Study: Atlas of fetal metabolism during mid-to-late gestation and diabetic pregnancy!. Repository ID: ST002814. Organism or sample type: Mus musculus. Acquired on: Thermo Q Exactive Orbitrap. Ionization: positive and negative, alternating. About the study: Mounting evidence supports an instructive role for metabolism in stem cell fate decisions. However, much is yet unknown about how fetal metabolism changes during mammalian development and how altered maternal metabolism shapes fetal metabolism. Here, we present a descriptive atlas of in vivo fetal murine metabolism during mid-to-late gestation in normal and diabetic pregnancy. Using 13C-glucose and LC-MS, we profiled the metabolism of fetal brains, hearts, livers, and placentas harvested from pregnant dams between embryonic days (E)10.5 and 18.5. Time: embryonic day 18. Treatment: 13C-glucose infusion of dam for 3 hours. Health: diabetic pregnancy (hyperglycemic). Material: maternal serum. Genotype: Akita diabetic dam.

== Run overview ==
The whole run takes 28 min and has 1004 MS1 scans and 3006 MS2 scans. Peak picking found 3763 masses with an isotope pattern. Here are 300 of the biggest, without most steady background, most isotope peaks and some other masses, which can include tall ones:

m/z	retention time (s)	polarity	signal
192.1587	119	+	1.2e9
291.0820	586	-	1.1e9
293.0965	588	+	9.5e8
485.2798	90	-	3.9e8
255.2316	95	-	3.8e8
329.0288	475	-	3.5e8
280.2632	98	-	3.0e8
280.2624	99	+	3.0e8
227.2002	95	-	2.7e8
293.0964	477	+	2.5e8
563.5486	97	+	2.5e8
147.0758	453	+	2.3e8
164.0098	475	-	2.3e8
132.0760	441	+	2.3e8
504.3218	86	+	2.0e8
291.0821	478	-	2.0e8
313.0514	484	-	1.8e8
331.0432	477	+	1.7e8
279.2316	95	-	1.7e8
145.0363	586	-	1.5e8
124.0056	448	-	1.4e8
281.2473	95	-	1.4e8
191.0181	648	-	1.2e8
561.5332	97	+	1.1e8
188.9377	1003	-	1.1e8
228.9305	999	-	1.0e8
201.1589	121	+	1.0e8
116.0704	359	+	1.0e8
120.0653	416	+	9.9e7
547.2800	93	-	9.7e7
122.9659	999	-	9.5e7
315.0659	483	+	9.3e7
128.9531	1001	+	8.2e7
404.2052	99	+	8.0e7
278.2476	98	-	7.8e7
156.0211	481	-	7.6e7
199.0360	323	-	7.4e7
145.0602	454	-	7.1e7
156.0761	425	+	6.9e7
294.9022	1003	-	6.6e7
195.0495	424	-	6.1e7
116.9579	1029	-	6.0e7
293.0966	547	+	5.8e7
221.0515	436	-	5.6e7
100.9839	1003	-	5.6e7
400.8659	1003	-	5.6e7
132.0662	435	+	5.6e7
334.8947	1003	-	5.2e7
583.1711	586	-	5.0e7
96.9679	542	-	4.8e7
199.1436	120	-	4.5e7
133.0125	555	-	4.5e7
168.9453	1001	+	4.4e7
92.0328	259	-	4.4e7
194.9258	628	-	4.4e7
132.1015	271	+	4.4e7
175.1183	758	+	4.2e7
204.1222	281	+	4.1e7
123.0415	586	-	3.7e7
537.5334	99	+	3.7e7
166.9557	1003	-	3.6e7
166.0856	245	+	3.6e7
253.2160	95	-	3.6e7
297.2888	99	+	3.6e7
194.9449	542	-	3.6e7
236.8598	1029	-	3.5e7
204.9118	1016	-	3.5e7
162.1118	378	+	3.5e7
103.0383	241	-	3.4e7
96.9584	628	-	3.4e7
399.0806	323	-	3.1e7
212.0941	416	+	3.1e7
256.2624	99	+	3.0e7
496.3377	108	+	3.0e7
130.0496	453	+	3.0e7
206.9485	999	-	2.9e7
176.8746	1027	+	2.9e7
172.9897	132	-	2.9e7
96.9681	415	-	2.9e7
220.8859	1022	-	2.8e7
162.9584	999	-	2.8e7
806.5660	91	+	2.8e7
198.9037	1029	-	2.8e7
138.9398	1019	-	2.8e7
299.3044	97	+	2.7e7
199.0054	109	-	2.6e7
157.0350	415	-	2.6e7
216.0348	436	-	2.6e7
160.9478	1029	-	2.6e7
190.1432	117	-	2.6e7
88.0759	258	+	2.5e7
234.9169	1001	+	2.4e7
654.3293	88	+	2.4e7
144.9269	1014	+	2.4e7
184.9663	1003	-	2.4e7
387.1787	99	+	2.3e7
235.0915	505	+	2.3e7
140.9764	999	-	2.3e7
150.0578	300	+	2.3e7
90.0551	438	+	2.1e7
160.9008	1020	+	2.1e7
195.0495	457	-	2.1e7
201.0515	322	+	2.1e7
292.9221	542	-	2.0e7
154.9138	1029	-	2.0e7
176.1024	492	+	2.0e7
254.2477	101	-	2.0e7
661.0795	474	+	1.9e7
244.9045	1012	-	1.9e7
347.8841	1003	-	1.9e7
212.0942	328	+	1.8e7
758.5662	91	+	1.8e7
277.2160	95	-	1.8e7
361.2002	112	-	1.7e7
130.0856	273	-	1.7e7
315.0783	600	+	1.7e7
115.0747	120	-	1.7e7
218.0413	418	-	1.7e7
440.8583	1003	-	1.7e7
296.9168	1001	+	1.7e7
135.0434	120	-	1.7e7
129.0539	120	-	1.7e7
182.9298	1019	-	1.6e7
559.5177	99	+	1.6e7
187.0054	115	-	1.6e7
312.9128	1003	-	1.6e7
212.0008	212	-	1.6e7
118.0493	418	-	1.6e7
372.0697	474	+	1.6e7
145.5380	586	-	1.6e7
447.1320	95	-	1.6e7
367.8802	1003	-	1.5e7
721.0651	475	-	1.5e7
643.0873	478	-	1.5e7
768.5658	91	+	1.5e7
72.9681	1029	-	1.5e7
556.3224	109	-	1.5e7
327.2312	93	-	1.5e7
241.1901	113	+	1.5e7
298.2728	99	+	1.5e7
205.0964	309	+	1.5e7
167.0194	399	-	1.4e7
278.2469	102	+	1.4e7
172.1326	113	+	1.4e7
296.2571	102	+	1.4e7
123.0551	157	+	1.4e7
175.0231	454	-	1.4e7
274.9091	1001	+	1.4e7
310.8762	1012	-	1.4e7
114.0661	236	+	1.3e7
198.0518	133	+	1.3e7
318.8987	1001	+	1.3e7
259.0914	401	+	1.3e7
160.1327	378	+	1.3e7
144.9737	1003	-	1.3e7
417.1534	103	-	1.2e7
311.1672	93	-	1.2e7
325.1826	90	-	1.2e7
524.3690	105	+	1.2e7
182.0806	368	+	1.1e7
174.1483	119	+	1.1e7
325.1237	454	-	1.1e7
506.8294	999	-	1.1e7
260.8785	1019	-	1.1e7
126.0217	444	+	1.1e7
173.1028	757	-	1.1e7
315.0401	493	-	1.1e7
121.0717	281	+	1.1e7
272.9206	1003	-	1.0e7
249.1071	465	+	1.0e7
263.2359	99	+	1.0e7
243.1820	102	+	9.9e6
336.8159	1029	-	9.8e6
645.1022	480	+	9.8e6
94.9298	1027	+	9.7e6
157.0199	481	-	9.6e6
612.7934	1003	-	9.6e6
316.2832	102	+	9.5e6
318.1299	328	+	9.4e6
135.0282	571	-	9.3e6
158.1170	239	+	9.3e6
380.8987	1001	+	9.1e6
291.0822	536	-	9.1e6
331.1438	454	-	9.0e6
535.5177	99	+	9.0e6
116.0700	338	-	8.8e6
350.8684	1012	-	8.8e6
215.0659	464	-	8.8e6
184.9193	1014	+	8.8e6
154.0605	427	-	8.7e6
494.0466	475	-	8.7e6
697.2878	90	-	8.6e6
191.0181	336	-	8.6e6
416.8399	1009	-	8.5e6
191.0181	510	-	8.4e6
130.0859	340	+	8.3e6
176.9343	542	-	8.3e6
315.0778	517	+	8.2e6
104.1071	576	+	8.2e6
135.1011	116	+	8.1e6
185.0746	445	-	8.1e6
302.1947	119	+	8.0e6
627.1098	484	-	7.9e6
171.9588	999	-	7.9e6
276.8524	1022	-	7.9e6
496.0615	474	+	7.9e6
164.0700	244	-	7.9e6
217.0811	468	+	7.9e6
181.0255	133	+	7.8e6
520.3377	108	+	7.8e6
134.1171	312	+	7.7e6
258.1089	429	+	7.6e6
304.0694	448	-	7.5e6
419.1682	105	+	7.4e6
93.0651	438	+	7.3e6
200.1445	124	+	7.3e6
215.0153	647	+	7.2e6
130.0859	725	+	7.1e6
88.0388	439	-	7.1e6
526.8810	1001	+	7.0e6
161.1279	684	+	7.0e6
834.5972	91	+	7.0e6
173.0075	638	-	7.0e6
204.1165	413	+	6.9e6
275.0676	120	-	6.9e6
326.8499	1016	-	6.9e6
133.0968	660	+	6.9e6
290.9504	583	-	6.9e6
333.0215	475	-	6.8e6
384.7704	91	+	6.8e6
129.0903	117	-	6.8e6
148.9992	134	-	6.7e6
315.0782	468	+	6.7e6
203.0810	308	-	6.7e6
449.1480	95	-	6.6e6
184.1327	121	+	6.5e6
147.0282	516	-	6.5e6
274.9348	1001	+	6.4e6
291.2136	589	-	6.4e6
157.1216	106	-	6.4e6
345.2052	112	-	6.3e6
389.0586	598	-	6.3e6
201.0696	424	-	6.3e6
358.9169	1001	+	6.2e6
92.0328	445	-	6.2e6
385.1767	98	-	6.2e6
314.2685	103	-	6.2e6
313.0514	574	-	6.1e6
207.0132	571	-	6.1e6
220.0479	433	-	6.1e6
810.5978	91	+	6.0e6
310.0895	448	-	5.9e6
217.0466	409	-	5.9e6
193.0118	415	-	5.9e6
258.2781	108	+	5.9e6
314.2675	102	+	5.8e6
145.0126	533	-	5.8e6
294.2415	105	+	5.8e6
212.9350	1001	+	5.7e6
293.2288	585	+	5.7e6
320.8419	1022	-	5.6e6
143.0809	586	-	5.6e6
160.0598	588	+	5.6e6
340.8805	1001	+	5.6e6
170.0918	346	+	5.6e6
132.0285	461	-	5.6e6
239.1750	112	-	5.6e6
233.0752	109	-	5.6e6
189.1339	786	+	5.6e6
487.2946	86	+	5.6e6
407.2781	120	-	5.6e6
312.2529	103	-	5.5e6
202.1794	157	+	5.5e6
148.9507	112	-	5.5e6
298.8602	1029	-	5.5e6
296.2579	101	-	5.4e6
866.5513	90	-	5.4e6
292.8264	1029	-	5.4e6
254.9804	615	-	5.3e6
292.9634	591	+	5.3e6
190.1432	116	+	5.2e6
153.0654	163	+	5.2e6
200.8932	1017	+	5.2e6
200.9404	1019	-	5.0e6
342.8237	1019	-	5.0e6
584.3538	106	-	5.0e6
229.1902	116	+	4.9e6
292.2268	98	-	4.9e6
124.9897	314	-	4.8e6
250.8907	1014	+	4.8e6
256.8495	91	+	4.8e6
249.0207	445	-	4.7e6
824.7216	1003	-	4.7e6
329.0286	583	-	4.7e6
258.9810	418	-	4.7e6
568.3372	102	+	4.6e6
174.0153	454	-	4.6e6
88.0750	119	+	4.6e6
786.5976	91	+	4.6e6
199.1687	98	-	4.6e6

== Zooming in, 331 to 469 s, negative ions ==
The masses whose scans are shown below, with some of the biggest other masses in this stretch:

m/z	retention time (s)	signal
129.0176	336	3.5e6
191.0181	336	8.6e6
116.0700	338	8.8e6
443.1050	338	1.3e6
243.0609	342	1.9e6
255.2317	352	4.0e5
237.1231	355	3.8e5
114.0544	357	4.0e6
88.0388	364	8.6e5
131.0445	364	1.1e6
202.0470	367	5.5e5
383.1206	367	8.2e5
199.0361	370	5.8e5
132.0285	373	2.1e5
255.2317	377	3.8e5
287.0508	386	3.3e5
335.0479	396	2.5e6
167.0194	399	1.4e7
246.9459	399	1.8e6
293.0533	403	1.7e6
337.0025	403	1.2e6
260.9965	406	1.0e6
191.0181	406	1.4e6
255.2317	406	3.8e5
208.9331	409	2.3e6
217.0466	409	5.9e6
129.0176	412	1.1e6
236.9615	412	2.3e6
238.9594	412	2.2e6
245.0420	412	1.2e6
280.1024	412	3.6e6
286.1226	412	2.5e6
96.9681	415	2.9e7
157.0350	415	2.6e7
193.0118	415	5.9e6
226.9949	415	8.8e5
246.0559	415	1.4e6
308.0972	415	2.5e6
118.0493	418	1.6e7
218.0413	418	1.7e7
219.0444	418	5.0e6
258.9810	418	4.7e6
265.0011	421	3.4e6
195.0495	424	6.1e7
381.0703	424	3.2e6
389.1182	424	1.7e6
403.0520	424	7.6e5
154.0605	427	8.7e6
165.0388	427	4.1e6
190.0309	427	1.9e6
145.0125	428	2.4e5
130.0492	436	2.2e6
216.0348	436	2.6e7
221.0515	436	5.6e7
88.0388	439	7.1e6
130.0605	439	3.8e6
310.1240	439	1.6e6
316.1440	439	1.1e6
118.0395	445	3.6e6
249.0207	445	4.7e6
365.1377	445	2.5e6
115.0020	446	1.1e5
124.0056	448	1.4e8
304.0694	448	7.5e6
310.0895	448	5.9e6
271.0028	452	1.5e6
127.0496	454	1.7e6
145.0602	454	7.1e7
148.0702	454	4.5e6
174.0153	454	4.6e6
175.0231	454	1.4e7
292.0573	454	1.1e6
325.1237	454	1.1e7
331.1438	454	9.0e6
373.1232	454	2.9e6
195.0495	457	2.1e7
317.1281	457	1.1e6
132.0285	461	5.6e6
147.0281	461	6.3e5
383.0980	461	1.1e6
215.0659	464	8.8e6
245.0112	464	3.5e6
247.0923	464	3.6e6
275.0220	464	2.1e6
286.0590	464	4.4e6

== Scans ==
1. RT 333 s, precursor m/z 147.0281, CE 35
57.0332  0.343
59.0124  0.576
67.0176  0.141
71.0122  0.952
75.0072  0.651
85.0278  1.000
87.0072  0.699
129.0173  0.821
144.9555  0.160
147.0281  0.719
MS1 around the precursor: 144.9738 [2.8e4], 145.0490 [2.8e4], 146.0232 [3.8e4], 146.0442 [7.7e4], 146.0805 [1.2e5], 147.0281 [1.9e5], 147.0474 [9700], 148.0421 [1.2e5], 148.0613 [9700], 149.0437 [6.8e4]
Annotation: Neutral losses: H2O to 129.0173, C2H4O2 to 87.0072.

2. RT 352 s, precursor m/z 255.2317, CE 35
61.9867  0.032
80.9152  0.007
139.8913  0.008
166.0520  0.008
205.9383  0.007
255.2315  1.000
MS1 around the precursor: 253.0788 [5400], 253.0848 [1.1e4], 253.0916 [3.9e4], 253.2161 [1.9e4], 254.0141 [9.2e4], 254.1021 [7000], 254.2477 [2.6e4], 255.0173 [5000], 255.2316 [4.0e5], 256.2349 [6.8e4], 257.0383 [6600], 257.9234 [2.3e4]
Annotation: Tentative composition C16H31O2-.

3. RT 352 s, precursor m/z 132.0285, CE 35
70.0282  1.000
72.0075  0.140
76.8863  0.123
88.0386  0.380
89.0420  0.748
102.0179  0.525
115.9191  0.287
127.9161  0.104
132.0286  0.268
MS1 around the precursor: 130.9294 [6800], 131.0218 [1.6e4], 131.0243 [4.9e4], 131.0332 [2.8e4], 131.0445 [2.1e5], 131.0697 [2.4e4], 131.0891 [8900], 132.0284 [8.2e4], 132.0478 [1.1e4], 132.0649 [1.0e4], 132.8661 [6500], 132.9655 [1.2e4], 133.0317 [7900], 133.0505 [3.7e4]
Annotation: Neutral losses: CH2O to 102.0179, CO2 to 88.0386, C2H4O2 to 72.0075.

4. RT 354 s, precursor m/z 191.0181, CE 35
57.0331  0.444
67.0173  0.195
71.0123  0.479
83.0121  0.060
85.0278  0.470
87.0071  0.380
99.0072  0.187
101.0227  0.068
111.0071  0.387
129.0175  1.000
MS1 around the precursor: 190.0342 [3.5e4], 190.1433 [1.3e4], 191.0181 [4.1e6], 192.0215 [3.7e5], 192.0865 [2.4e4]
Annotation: The ion is C6H7O7-. Much of the strong signal is not assigned to this ion.

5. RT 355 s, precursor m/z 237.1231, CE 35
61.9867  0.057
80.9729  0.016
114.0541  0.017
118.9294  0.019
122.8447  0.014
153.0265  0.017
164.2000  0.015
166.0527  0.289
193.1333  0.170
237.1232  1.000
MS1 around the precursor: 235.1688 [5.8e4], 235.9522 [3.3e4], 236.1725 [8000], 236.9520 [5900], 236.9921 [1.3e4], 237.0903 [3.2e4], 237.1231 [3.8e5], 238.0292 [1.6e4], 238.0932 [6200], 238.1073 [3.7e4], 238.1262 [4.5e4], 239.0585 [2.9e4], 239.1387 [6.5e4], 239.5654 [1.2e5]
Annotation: Tentative formulas, best first: C12H17N2O3-, score 0.68. Neutral losses: CO2 to 193.1333.

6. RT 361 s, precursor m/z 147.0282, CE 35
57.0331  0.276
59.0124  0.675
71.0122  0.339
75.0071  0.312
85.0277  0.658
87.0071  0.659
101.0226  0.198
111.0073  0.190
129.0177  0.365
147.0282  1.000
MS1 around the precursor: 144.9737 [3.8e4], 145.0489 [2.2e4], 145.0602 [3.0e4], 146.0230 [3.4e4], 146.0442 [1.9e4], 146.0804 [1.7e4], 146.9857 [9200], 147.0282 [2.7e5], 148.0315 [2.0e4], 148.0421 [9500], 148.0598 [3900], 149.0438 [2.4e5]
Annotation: Neutral losses: H2O to 129.0177, 2 H2O to 111.0073, CH2O2 to 101.0226, C2H4O2 to 87.0071.

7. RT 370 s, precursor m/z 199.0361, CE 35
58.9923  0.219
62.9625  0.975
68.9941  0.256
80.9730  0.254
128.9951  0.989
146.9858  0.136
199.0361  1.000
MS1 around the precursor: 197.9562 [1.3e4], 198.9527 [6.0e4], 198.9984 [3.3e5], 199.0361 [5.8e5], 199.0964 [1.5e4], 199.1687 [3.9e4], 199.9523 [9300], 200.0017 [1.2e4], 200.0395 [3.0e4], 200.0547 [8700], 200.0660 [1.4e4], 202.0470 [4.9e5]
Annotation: Tentative composition C5H12O6P-.

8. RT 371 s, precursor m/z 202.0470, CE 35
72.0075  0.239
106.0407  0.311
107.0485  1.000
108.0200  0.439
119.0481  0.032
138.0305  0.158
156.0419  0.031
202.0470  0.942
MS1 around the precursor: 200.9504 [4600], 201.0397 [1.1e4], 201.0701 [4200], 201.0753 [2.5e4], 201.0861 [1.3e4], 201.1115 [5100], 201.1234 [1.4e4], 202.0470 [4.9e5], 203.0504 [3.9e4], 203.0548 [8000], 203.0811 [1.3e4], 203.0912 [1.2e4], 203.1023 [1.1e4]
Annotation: The ion is C9H9NNaO3-. Class: Carboxylic acids and derivatives. Another ion of the same compound would help confirm this.

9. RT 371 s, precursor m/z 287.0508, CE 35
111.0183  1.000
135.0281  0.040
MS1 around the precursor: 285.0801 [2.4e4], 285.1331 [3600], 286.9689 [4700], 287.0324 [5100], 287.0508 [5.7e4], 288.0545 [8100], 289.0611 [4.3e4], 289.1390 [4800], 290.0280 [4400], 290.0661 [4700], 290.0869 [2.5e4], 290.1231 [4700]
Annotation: Tentative composition C10H11N2O8-. This scan alone may not settle the call.
Candidates for C10H12N2O8 [M-H]-, with the chance of each:
Orotidine, O=C(O)c1cc(=O)[nH]c(=O)n1C1OC(CO)C(O)C1O: 31%
something else: 69%

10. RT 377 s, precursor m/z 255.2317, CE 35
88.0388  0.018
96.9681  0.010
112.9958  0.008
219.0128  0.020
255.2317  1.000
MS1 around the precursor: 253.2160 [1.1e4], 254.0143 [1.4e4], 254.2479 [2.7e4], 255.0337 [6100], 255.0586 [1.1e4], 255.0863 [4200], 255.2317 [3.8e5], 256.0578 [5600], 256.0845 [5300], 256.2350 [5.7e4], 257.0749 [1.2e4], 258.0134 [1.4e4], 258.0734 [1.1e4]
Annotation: The ion is C16H31O2-.

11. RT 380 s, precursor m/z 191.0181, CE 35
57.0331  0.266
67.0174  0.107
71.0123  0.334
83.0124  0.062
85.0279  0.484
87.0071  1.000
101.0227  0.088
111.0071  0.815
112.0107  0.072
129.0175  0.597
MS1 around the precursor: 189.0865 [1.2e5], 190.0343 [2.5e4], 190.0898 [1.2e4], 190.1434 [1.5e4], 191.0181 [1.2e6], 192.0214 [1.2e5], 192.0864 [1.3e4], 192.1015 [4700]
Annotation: The ion is C6H7O7-. Much of the strong signal is not assigned to this ion.

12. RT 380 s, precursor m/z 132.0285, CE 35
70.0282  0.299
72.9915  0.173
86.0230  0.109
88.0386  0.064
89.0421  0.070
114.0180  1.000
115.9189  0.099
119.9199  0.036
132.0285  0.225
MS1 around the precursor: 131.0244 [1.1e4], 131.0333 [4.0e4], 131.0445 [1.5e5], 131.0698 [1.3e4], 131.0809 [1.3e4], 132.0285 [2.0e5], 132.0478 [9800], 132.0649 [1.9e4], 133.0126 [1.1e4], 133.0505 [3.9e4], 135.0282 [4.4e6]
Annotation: Neutral losses: H2O to 114.0180, CH2O2 to 86.0230.

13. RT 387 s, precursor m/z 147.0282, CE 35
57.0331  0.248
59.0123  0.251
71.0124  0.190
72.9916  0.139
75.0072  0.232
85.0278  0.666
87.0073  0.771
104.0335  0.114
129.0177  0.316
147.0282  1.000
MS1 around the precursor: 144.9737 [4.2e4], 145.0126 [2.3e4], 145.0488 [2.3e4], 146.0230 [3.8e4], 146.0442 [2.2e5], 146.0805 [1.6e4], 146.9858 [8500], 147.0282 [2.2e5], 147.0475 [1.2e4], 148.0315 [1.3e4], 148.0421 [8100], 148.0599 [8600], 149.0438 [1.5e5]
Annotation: Neutral losses: H2O to 129.0177, C2H4O2 to 87.0073.

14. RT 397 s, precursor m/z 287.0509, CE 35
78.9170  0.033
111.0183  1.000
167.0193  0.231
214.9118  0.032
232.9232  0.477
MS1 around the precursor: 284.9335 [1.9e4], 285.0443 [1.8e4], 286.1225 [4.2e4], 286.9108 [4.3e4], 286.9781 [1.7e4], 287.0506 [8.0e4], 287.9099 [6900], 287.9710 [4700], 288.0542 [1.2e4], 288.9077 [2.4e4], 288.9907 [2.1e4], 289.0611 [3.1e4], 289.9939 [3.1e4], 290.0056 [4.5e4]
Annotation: Tentative composition C10H11N2O8-. This scan alone may not settle the call.
Peak assignments:
167.0193 C4H7O7- loss of C6H4N2O
Candidates for C10H12N2O8 [M-H]-, with the chance of each:
Orotidine, O=C(O)c1cc(=O)[nH]c(=O)n1C1OC(CO)C(O)C1O: 31%
something else: 69%

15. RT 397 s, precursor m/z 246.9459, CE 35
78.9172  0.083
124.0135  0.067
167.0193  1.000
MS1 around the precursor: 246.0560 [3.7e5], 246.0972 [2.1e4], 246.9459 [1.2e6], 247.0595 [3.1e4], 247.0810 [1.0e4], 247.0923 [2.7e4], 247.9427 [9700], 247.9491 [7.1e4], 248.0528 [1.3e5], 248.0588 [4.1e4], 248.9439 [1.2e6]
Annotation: Tentative formulas, best first: C4H8BrO7-, score 0.08.

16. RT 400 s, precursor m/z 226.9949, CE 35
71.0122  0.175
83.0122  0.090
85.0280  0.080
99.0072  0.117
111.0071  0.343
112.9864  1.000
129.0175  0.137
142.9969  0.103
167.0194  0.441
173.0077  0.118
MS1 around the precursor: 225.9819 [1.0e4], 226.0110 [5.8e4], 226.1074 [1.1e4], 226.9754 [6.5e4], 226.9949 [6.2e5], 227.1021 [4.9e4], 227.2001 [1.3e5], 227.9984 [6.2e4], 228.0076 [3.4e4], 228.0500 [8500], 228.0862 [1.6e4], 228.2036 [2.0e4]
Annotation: Tentative composition C6H8ClO7-. This scan alone may not settle the call. Much of the strong signal is not assigned to this ion.

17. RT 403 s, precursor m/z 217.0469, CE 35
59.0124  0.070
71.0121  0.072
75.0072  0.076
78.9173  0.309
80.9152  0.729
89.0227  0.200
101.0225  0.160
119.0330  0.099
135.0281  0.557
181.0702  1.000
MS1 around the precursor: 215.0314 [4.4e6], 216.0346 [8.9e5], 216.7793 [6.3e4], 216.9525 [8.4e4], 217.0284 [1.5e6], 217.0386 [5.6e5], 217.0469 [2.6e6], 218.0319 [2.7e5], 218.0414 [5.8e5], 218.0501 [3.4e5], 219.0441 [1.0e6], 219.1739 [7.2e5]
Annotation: Tentatively Mannitol, OCC(O)C(O)C(O)C(O)CO or a related isomer (C6H14O6, [M+Cl]-). Much of the strong signal is not assigned to this ion.

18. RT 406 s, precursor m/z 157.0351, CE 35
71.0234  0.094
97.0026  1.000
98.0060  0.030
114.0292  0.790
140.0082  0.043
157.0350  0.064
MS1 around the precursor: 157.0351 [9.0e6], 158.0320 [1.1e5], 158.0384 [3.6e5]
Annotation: Tentative composition C4H5N4O3-. This spectrum alone may not be enough to confirm it. Much of the strong signal is not assigned to this ion.

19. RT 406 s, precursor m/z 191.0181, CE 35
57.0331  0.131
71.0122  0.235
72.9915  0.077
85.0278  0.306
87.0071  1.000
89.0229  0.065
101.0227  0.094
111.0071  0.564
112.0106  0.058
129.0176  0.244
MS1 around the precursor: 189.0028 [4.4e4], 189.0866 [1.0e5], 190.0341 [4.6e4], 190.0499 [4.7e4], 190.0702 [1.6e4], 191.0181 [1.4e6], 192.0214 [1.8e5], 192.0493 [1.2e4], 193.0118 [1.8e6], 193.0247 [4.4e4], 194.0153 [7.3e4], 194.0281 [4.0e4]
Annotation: The ion is C6H7O7-. Much of the strong signal is not assigned to this ion.

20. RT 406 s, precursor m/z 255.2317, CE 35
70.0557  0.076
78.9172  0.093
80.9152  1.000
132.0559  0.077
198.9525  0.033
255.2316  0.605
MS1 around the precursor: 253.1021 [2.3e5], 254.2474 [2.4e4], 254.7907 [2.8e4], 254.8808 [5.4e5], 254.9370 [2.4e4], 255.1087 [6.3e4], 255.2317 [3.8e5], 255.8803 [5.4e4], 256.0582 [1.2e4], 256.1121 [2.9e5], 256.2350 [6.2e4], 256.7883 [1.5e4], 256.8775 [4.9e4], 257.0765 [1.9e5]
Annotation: Likely formula C16H32O2 ([M-H]-, ion C16H31O2-). Much of the strong signal is not assigned to this ion. The spectrum may be mixed.

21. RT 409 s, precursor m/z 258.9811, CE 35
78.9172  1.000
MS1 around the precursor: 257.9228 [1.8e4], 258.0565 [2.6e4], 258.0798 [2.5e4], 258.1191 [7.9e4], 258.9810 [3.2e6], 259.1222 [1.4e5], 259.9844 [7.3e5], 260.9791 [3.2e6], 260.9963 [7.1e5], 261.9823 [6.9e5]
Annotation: Likely inorganic or metal-containing ion.

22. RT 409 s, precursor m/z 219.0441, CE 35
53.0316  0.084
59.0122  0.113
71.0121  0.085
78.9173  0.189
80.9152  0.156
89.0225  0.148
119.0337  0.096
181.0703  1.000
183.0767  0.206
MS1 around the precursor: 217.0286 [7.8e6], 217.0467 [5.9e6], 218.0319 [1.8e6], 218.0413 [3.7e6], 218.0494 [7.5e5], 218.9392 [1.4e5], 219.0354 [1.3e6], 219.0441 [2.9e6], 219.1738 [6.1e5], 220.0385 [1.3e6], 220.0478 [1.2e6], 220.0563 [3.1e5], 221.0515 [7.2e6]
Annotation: Tentatively Mannitol, OCC(O)C(O)C(O)C(O)CO or a related isomer (C6H14O6, [M+Cl]-). What was isolated is the M+2 isotope of that ion.

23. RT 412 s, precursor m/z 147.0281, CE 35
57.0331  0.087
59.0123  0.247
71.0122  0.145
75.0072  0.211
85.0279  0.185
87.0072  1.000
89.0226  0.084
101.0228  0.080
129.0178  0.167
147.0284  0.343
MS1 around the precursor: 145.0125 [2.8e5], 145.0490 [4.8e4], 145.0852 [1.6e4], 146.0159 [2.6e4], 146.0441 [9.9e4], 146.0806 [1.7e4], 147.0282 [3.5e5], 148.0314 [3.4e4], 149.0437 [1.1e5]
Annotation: The ion is C5H7O5-. Much of the strong signal is not assigned to this ion.

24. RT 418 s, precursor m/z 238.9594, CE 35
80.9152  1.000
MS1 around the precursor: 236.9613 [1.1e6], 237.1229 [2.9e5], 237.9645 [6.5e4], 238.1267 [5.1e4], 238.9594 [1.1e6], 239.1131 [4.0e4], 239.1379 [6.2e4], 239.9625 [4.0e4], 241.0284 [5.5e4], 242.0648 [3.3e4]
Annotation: Likely inorganic or metal-containing ion.

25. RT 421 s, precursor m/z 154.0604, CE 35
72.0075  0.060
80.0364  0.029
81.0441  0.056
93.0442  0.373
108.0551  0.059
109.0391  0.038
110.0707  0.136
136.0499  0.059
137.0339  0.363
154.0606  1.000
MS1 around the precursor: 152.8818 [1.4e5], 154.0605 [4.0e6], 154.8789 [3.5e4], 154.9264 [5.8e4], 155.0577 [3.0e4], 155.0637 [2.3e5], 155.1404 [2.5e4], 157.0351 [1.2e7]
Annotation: The ion is C6H8N3O2-. This scan alone may not settle the call.

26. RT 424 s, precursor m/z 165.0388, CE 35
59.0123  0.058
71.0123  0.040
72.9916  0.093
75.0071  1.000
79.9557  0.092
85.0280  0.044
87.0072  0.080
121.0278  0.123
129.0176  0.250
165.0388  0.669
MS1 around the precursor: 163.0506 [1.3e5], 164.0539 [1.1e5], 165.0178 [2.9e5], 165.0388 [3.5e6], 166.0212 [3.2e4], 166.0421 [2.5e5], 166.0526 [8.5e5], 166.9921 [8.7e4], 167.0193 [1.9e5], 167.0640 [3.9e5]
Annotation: The ion is C5H9O6-. This scan alone may not settle the call. Much of the strong signal is not assigned to this ion.

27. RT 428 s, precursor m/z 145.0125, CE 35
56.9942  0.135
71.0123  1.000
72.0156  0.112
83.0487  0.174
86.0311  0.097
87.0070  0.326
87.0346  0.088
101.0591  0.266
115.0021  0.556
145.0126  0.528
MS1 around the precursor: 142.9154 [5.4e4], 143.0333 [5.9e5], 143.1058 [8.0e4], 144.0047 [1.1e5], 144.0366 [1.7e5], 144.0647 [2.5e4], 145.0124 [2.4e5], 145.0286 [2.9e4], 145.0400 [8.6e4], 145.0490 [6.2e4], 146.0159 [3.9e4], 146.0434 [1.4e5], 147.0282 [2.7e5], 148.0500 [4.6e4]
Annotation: Neutral losses: CH2O to 115.0021, C2H2O3 to 71.0123.

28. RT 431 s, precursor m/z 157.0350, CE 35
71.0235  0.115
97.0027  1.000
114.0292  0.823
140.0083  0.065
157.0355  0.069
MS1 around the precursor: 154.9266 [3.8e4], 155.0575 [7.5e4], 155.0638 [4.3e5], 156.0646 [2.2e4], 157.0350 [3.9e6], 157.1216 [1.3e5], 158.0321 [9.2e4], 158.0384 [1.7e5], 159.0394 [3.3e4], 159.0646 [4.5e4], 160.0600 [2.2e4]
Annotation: Tentative composition C4H5N4O3-. This spectrum alone may not be enough to confirm it. Much of the strong signal is not assigned to this ion.

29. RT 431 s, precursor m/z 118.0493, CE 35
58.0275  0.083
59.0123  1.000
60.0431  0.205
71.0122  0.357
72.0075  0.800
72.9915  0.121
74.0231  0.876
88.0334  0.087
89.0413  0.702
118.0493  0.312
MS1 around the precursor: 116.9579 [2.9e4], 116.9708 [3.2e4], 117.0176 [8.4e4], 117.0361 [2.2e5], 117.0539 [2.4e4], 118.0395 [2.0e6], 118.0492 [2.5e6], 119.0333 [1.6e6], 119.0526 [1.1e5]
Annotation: Neutral losses: C2H7N to 72.9915, C2H6O to 72.0075.

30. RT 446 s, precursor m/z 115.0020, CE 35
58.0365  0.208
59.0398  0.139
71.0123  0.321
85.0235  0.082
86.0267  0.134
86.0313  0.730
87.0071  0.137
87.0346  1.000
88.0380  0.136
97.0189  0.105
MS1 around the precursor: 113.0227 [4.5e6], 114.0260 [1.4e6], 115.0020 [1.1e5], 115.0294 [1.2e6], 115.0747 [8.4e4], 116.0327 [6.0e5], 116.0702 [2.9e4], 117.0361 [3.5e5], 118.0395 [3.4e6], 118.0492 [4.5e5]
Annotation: Neutral losses: CO2 to 71.0123. The spectrum may be mixed.

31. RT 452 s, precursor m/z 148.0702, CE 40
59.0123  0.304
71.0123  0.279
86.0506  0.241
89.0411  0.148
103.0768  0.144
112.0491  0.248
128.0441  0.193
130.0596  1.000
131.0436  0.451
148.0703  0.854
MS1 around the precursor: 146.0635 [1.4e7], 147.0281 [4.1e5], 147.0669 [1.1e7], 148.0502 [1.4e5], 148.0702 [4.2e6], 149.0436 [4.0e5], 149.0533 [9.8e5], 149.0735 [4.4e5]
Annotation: Neutral losses: NH3 to 131.0436, H2O to 130.0596, 2 H2O to 112.0491.

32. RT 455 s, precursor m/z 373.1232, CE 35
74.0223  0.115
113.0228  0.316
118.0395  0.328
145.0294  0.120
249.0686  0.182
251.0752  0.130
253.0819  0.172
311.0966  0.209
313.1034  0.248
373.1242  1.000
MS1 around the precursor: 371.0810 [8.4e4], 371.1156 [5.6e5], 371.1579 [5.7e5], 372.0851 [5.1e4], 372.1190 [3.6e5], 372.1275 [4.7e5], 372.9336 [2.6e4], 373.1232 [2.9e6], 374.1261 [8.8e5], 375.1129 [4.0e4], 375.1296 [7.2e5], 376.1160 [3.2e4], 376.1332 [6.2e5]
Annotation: Neutral losses: C2H4O2 to 313.1034.

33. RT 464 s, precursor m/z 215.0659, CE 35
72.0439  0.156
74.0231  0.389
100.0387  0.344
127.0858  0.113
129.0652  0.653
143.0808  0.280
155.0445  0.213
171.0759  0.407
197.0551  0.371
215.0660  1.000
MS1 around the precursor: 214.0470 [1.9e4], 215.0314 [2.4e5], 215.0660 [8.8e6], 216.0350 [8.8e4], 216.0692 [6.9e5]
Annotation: Neutral losses: H2O to 197.0551, CO2 to 171.0759, C2H4O2 to 155.0445, C3H2O3 to 129.0652.

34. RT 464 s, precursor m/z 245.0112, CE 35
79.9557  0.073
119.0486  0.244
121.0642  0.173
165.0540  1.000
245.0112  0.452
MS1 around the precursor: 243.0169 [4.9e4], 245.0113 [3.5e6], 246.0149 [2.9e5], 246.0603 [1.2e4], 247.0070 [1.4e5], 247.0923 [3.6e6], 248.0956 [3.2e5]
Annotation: Tentative composition C9H9O6S-. This spectrum alone may not be enough to confirm it. Much of the strong signal is not assigned to this ion.

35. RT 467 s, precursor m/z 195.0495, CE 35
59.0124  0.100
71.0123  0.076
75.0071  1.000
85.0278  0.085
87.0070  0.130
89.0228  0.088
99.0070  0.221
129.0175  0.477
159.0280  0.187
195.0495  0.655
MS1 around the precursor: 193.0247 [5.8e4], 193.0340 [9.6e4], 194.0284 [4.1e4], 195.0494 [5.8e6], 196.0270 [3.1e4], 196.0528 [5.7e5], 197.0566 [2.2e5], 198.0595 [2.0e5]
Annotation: The ion is C6H11O7-. This scan alone may not settle the call. Much of the strong signal is not assigned to this ion.

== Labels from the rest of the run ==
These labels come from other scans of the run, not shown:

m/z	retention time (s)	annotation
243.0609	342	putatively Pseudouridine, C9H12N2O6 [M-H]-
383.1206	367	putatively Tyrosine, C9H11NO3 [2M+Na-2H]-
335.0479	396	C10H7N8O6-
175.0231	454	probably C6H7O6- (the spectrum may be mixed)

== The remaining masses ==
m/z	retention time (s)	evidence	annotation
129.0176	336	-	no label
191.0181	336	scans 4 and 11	probably C6H7O7- (the spectrum may be mixed)
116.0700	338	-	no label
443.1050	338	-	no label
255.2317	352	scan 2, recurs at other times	tentatively C16H31O2- (perhaps background, or a peak's tail)
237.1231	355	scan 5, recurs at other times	no label (perhaps background, or a peak's tail)
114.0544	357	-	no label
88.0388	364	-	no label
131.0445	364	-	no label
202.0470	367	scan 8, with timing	probably [M+Na-2H]- of the molecule that gives 383.1206 (putatively Tyrosine)
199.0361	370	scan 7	tentatively C5H12O6P-
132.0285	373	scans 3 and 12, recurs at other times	no label (perhaps background, or a peak's tail)
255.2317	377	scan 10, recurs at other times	probably C16H31O2- (perhaps background, or a peak's tail)
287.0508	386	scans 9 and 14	tentatively C10H11N2O8-
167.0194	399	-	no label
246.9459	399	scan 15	no label
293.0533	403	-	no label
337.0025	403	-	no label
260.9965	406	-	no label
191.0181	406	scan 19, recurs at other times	probably C6H7O7- (the spectrum may be mixed) (perhaps background, or a peak's tail)
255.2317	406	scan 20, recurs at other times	probably C16H32O2 [M-H]- (the spectrum may be mixed) (perhaps background, or a peak's tail)
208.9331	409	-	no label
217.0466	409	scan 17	tentatively Mannitol or an isomer, C6H14O6 [M+Cl]- (the spectrum may be mixed)
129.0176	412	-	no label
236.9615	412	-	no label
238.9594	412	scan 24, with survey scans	probably an isotope peak of 236.9615
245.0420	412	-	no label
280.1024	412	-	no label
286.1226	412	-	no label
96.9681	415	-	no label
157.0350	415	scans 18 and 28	tentatively C4H5N4O3- (the spectrum may be mixed)
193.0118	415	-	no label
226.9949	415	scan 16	tentatively C6H8ClO7- (the spectrum may be mixed)
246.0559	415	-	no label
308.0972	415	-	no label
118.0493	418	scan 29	no label
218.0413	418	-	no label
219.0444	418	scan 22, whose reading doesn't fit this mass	no label
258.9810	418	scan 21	probably an inorganic or metal-containing ion
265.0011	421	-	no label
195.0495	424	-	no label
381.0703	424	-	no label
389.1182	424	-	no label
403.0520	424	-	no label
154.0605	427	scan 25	probably C6H8N3O2-
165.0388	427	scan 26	probably C5H9O6- (the spectrum may be mixed)
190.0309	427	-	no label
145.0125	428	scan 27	no label
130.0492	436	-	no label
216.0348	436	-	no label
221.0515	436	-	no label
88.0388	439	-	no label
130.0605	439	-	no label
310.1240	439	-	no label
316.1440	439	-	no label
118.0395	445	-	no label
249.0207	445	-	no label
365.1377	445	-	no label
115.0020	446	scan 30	no label
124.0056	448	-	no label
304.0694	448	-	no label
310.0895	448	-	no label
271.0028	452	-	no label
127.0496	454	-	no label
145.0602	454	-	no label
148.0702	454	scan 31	no label
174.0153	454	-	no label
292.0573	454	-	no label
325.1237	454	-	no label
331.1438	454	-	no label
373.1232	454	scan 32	no label
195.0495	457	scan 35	probably C6H11O7- (the spectrum may be mixed)
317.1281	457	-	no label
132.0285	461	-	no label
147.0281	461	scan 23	probably C5H7O5- (the spectrum may be mixed)
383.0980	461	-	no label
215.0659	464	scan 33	no label
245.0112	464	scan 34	tentatively C9H9O6S- (the spectrum may be mixed)
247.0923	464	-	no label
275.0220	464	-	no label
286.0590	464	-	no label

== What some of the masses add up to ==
- At 367 s, 2 masses probably come from one molecule, putatively Tyrosine (C9H11NO3): 383.1206 [2M+Na-2H]- and 202.0470 [M+Na-2H]-.